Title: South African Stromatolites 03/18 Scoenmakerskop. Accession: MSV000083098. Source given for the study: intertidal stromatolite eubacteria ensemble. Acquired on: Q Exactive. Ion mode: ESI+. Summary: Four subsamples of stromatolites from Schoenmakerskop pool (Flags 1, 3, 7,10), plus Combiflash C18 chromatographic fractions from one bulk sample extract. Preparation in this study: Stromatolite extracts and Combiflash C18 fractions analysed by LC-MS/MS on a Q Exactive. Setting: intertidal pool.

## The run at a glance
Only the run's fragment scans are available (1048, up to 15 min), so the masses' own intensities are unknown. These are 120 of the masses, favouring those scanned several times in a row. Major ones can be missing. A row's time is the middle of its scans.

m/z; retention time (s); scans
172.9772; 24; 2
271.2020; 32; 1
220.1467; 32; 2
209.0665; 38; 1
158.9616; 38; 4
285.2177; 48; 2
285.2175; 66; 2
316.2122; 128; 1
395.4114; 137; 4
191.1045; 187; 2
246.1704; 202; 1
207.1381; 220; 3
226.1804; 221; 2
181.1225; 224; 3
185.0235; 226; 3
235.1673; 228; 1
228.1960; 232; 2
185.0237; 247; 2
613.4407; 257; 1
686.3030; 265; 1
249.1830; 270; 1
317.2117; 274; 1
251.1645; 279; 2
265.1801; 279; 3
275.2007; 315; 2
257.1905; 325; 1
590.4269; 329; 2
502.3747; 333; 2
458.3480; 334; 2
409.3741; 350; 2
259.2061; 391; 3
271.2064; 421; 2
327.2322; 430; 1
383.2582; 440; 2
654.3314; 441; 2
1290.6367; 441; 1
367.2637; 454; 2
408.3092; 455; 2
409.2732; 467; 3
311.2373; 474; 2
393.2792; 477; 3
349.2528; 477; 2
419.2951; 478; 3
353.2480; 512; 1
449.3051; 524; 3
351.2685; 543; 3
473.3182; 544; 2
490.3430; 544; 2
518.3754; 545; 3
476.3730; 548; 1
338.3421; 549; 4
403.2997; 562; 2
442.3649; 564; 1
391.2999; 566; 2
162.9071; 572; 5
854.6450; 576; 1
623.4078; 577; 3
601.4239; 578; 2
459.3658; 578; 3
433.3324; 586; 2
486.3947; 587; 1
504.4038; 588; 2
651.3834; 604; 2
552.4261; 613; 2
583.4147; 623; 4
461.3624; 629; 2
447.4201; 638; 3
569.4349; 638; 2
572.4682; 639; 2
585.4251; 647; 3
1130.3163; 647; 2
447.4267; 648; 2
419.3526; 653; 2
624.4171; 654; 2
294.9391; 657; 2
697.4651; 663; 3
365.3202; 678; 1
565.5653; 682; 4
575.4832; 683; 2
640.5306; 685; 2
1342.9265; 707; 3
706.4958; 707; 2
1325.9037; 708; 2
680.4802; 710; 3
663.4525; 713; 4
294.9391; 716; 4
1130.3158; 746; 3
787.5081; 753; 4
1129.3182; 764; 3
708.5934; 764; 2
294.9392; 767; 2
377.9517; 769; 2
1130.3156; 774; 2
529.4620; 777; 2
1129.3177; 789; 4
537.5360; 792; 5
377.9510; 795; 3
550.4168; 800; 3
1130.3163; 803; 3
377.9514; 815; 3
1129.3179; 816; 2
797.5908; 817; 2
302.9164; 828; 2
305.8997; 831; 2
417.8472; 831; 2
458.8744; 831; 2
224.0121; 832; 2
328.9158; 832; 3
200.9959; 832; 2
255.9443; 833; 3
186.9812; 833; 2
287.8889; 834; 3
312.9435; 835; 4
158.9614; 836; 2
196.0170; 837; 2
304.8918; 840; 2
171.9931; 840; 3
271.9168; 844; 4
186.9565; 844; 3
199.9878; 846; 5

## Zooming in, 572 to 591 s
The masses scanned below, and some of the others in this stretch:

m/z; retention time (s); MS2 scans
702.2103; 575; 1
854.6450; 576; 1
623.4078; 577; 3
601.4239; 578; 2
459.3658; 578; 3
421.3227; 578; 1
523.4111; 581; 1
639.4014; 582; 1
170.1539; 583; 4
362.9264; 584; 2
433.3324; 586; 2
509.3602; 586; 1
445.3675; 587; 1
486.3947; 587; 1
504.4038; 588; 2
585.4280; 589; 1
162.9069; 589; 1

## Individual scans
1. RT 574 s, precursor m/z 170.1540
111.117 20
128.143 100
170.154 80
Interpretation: Likely formula C10H19NO ([M+H]+, ion C10H20NO+).
Peak assignments:
- 111.117 C8H15+ (loss of C2H5NO)
- 128.143 C8H18N+ (loss of C2H2O)
- 170.154 precursor

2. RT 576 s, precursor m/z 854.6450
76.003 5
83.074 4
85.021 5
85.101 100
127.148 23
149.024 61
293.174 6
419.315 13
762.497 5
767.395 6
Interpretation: Fragments with one fitting formula: 127.148 C9H19+, 85.101 C6H13+.

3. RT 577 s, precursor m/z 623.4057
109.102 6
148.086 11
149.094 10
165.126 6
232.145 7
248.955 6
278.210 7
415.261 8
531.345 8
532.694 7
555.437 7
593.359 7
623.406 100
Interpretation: Ion formula C40H56NaO4+; adduct and structure open. Another ion of the same compound would help confirm this.
Peak assignments:
- 109.102 C8H13+
- 149.094 C8H14NaO+
- 232.145 C15H20O2+•
- 415.261 C27H36NaO2+
- 593.359 C38H50NaO4+ (loss of C2H6)
- 623.406 precursor

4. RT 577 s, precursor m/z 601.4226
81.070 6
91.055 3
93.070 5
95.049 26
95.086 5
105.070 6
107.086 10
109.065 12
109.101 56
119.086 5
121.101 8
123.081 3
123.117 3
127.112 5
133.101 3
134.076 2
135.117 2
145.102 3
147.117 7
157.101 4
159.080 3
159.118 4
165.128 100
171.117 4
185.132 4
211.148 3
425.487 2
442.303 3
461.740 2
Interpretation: Ion formula C40H57O4+; adduct and structure open.
Peak assignments:
- 81.070 C6H9+
- 93.070 C7H9+
- 95.049 C6H7O+
- 95.086 C7H11+
- 105.070 C8H9+
- 107.086 C8H11+
- 109.065 C7H9O+
- 109.101 C8H13+
- 119.086 C9H11+
- 121.101 C9H13+
- 127.112 C8H15O+
- 147.117 C11H15+
- 159.118 C12H15+
- 165.128 C11H17O+
- 185.132 C14H17+

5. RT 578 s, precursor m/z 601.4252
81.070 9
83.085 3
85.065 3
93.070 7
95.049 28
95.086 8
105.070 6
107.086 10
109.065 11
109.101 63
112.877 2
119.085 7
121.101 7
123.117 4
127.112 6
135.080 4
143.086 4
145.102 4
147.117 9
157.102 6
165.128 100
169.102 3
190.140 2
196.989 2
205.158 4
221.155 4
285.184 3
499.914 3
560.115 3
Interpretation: Ion formula C40H57O4+; adduct and structure open.
Peak assignments:
- 81.070 C6H9+
- 93.070 C7H9+
- 95.049 C6H7O+
- 95.086 C7H11+
- 105.070 C8H9+
- 107.086 C8H11+
- 109.065 C7H9O+
- 109.101 C8H13+
- 119.085 C9H11+
- 121.101 C9H13+
- 127.112 C8H15O+
- 147.117 C11H15+
- 157.102 C12H13+
- 165.128 C11H17O+
- 205.158 C14H21O+

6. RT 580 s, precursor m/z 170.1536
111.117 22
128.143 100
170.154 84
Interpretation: Likely formula C10H19NO ([M+H]+, ion C10H20NO+).
Peak assignments:
- 111.117 C8H15+ (loss of C2H5NO)
- 128.143 C8H18N+ (loss of C2H2O)
- 170.154 precursor

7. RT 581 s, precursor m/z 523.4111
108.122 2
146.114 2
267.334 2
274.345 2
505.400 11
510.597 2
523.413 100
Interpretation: Tentative composition C30H55N2O5+.

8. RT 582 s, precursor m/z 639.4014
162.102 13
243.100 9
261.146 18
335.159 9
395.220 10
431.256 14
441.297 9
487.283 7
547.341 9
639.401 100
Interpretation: Likely formula C40H56O5 ([M+Na]+, ion C40H56NaO5+). Another ion of the same compound would help confirm this.
Peak assignments:
- 243.100 C13H16NaO3+
- 261.146 C14H22NaO3+
- 395.220 C23H32NaO4+
- 431.256 C27H36NaO3+
- 441.297 C26H42NaO4+ (loss of C14H14O)
- 639.401 precursor

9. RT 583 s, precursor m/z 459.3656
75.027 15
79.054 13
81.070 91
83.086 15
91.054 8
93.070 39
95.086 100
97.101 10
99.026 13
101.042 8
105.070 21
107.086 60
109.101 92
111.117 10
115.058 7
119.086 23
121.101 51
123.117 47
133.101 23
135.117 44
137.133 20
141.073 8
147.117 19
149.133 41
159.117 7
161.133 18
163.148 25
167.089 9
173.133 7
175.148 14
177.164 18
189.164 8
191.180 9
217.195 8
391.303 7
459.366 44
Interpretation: Tentative formulas, best first: C30H51OS+ 0.87. Assuming C30H51OS+: peaks explained: 391.303 C25H43OS+, 217.195 C16H25+, 191.180 C14H23+, 189.164 C14H21+, 177.164 C13H21+, 175.148 C13H19+, 173.133 C13H17+, 167.089 C10H15S+, 163.148 C12H19+, 161.133 C12H17+, 159.117 C12H15+, 149.133 C11H17+, 147.117 C11H15+, 141.073 C8H13S+, 137.133 C10H17+, 135.117 C10H15+, 133.101 C10H13+, 123.117 C9H15+, 121.101 C9H13+, 119.086 C9H11+, 115.058 C6H11S+, 111.117 C8H15+, 109.101 C8H13+, 107.086 C8H11+, 105.070 C8H9+, 101.042 C5H9S+, 99.026 C5H7S+, 97.101 C7H13+, 95.086 C7H11+, 93.070 C7H9+, 91.054 C7H7+, 83.086 C6H11+, 81.070 C6H9+, 79.054 C6H7+, 75.027 C3H7S+.

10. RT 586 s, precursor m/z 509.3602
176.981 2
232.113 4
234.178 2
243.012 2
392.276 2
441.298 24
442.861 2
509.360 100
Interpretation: Likely formula C31H50O4 ([M+Na]+, ion C31H50NaO4+). Another ion of the same compound would help confirm this.
Peak assignments:
- 441.298 C26H42NaO4+ (loss of C5H8)
- 509.360 precursor

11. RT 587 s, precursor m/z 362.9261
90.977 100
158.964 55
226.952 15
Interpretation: Reads as salt cluster ion.

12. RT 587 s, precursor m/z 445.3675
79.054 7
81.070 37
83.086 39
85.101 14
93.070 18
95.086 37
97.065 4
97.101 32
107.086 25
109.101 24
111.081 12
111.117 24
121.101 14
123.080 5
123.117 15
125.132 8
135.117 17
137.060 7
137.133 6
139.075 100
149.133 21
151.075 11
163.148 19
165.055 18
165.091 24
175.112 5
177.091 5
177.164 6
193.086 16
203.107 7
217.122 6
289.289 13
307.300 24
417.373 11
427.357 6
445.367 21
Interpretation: Ion formula C29H49O3+; adduct and structure open.
Peak assignments:
- 79.054 C6H7+
- 81.070 C6H9+
- 83.086 C6H11+
- 85.101 C6H13+
- 93.070 C7H9+
- 95.086 C7H11+
- 97.065 C6H9O+
- 97.101 C7H13+
- 107.086 C8H11+
- 109.101 C8H13+
- 111.081 C7H11O+
- 111.117 C8H15+
- 121.101 C9H13+
- 123.080 C8H11O+
- 123.117 C9H15+
- 125.132 C9H17+
- 135.117 C10H15+
- 137.060 C8H9O2+
- 137.133 C10H17+
- 139.075 C8H11O2+
- 149.133 C11H17+
- 151.075 C9H11O2+
- 163.148 C12H19+
- 165.055 C9H9O3+
- 165.091 C10H13O2+
- 175.112 C12H15O+
- 177.091 C11H13O2+
- 177.164 C13H21+
- 193.086 C11H13O3+
- 203.107 C13H15O2+
- 217.122 C14H17O2+
- 289.289 C21H37+ (loss of C8H12O3)
- 307.300 C21H39O+ (loss of C8H10O2)
- 417.373 C28H49O2+ (loss of CO)
- 427.357 C29H47O2+ (loss of H2O)
- 445.367 precursor

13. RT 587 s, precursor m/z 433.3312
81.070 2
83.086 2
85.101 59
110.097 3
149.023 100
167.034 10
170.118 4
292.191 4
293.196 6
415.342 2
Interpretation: Likely formula C27H44O4 ([M+H]+, ion C27H45O4+).
Peak assignments:
- 85.101 C6H13+
- 149.023 C8H5O3+
- 167.034 C8H7O4+

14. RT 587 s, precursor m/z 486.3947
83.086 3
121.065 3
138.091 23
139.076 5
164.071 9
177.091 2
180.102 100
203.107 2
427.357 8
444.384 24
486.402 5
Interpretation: Ion formula C31H52NO3+; adduct and structure open.
Peak assignments:
- 138.091 C8H12NO+
- 139.076 C8H11O2+
- 164.071 C9H10NO2+
- 180.102 C10H14NO2+
- 427.357 C29H47O2+ (loss of C2H5NO)
- 444.384 C29H50NO2+ (loss of C2H2O)

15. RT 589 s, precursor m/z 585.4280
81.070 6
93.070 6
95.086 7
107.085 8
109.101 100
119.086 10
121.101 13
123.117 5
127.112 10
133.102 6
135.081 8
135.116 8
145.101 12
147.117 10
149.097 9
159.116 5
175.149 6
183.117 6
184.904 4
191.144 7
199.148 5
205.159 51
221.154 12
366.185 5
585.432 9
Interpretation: Likely formula C40H56O3 ([M+H]+, ion C40H57O3+). Class: Prenol lipids.
Candidates for C40H56O3 [M+H]+, with the chance of each:
- CC(=O)CCCC(C)(C)C(=O)C=CC(C)=CC=CC(C)=CC=CC=C(C)C=CC=C(C)C=CC12OC1(C)CCCC2(C)C: 0.08
- CC(C#CC1=C(C)CC(O)CC1(C)C)=CCCC(C)=CC=CC=C(C)C=CC=C(C)C=CC12OC1(C)CC(O)CC2(C)C: 0.07
- capsanthin, CC(C=CC=C(C)C=CC(=O)C1(C)CC(O)CC1(C)C)=CC=CC=C(C)C=CC=C(C)C=CC1=C(C)CC(O)CC1(C)C: 0.05
- something else: 0.80
Peak assignments:
- 81.070 C6H9+
- 93.070 C7H9+
- 95.086 C7H11+
- 107.085 C8H11+
- 109.101 C8H13+
- 119.086 C9H11+
- 121.101 C9H13+
- 123.117 C9H15+
- 127.112 C8H15O+
- 133.102 C10H13+
- 135.081 C9H11O+
- 135.116 C10H15+
- 145.101 C11H13+
- 147.117 C11H15+
- 149.097 C10H13O+
- 159.116 C12H15+
- 175.149 C13H19+
- 183.117 C14H15+
- 199.148 C15H19+
- 205.159 C14H21O+
- 221.154 C14H21O2+
- 585.432 precursor

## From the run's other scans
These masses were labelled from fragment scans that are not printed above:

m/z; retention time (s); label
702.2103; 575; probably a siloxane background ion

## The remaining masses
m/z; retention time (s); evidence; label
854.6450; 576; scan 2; unlabelled
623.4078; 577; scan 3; probably C40H56NaO4+
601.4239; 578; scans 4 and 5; C40H57O4+
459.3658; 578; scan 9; unlabelled
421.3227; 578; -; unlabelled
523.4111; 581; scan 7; tentatively C30H55N2O5+
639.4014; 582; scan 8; probably C40H56O5 [M+Na]+
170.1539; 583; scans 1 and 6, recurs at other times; probably C10H19NO [M+H]+ (perhaps background, or a peak's tail)
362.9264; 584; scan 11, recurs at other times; probably a salt cluster ion (perhaps background, or a peak's tail)
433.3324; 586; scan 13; probably C27H44O4 [M+H]+
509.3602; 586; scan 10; probably C31H50O4 [M+Na]+
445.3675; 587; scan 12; C29H49O3+
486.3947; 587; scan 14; C31H52NO3+
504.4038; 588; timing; probably [M+NH4]+ of the molecule that gives 509.3602 (C31H50O4)
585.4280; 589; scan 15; probably C40H56O3 [M+H]+
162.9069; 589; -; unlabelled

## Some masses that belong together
- At 586 s, 2 masses probably come from one molecule, C31H50O4: 509.3602 [M+Na]+ and 504.4038 [M+NH4]+.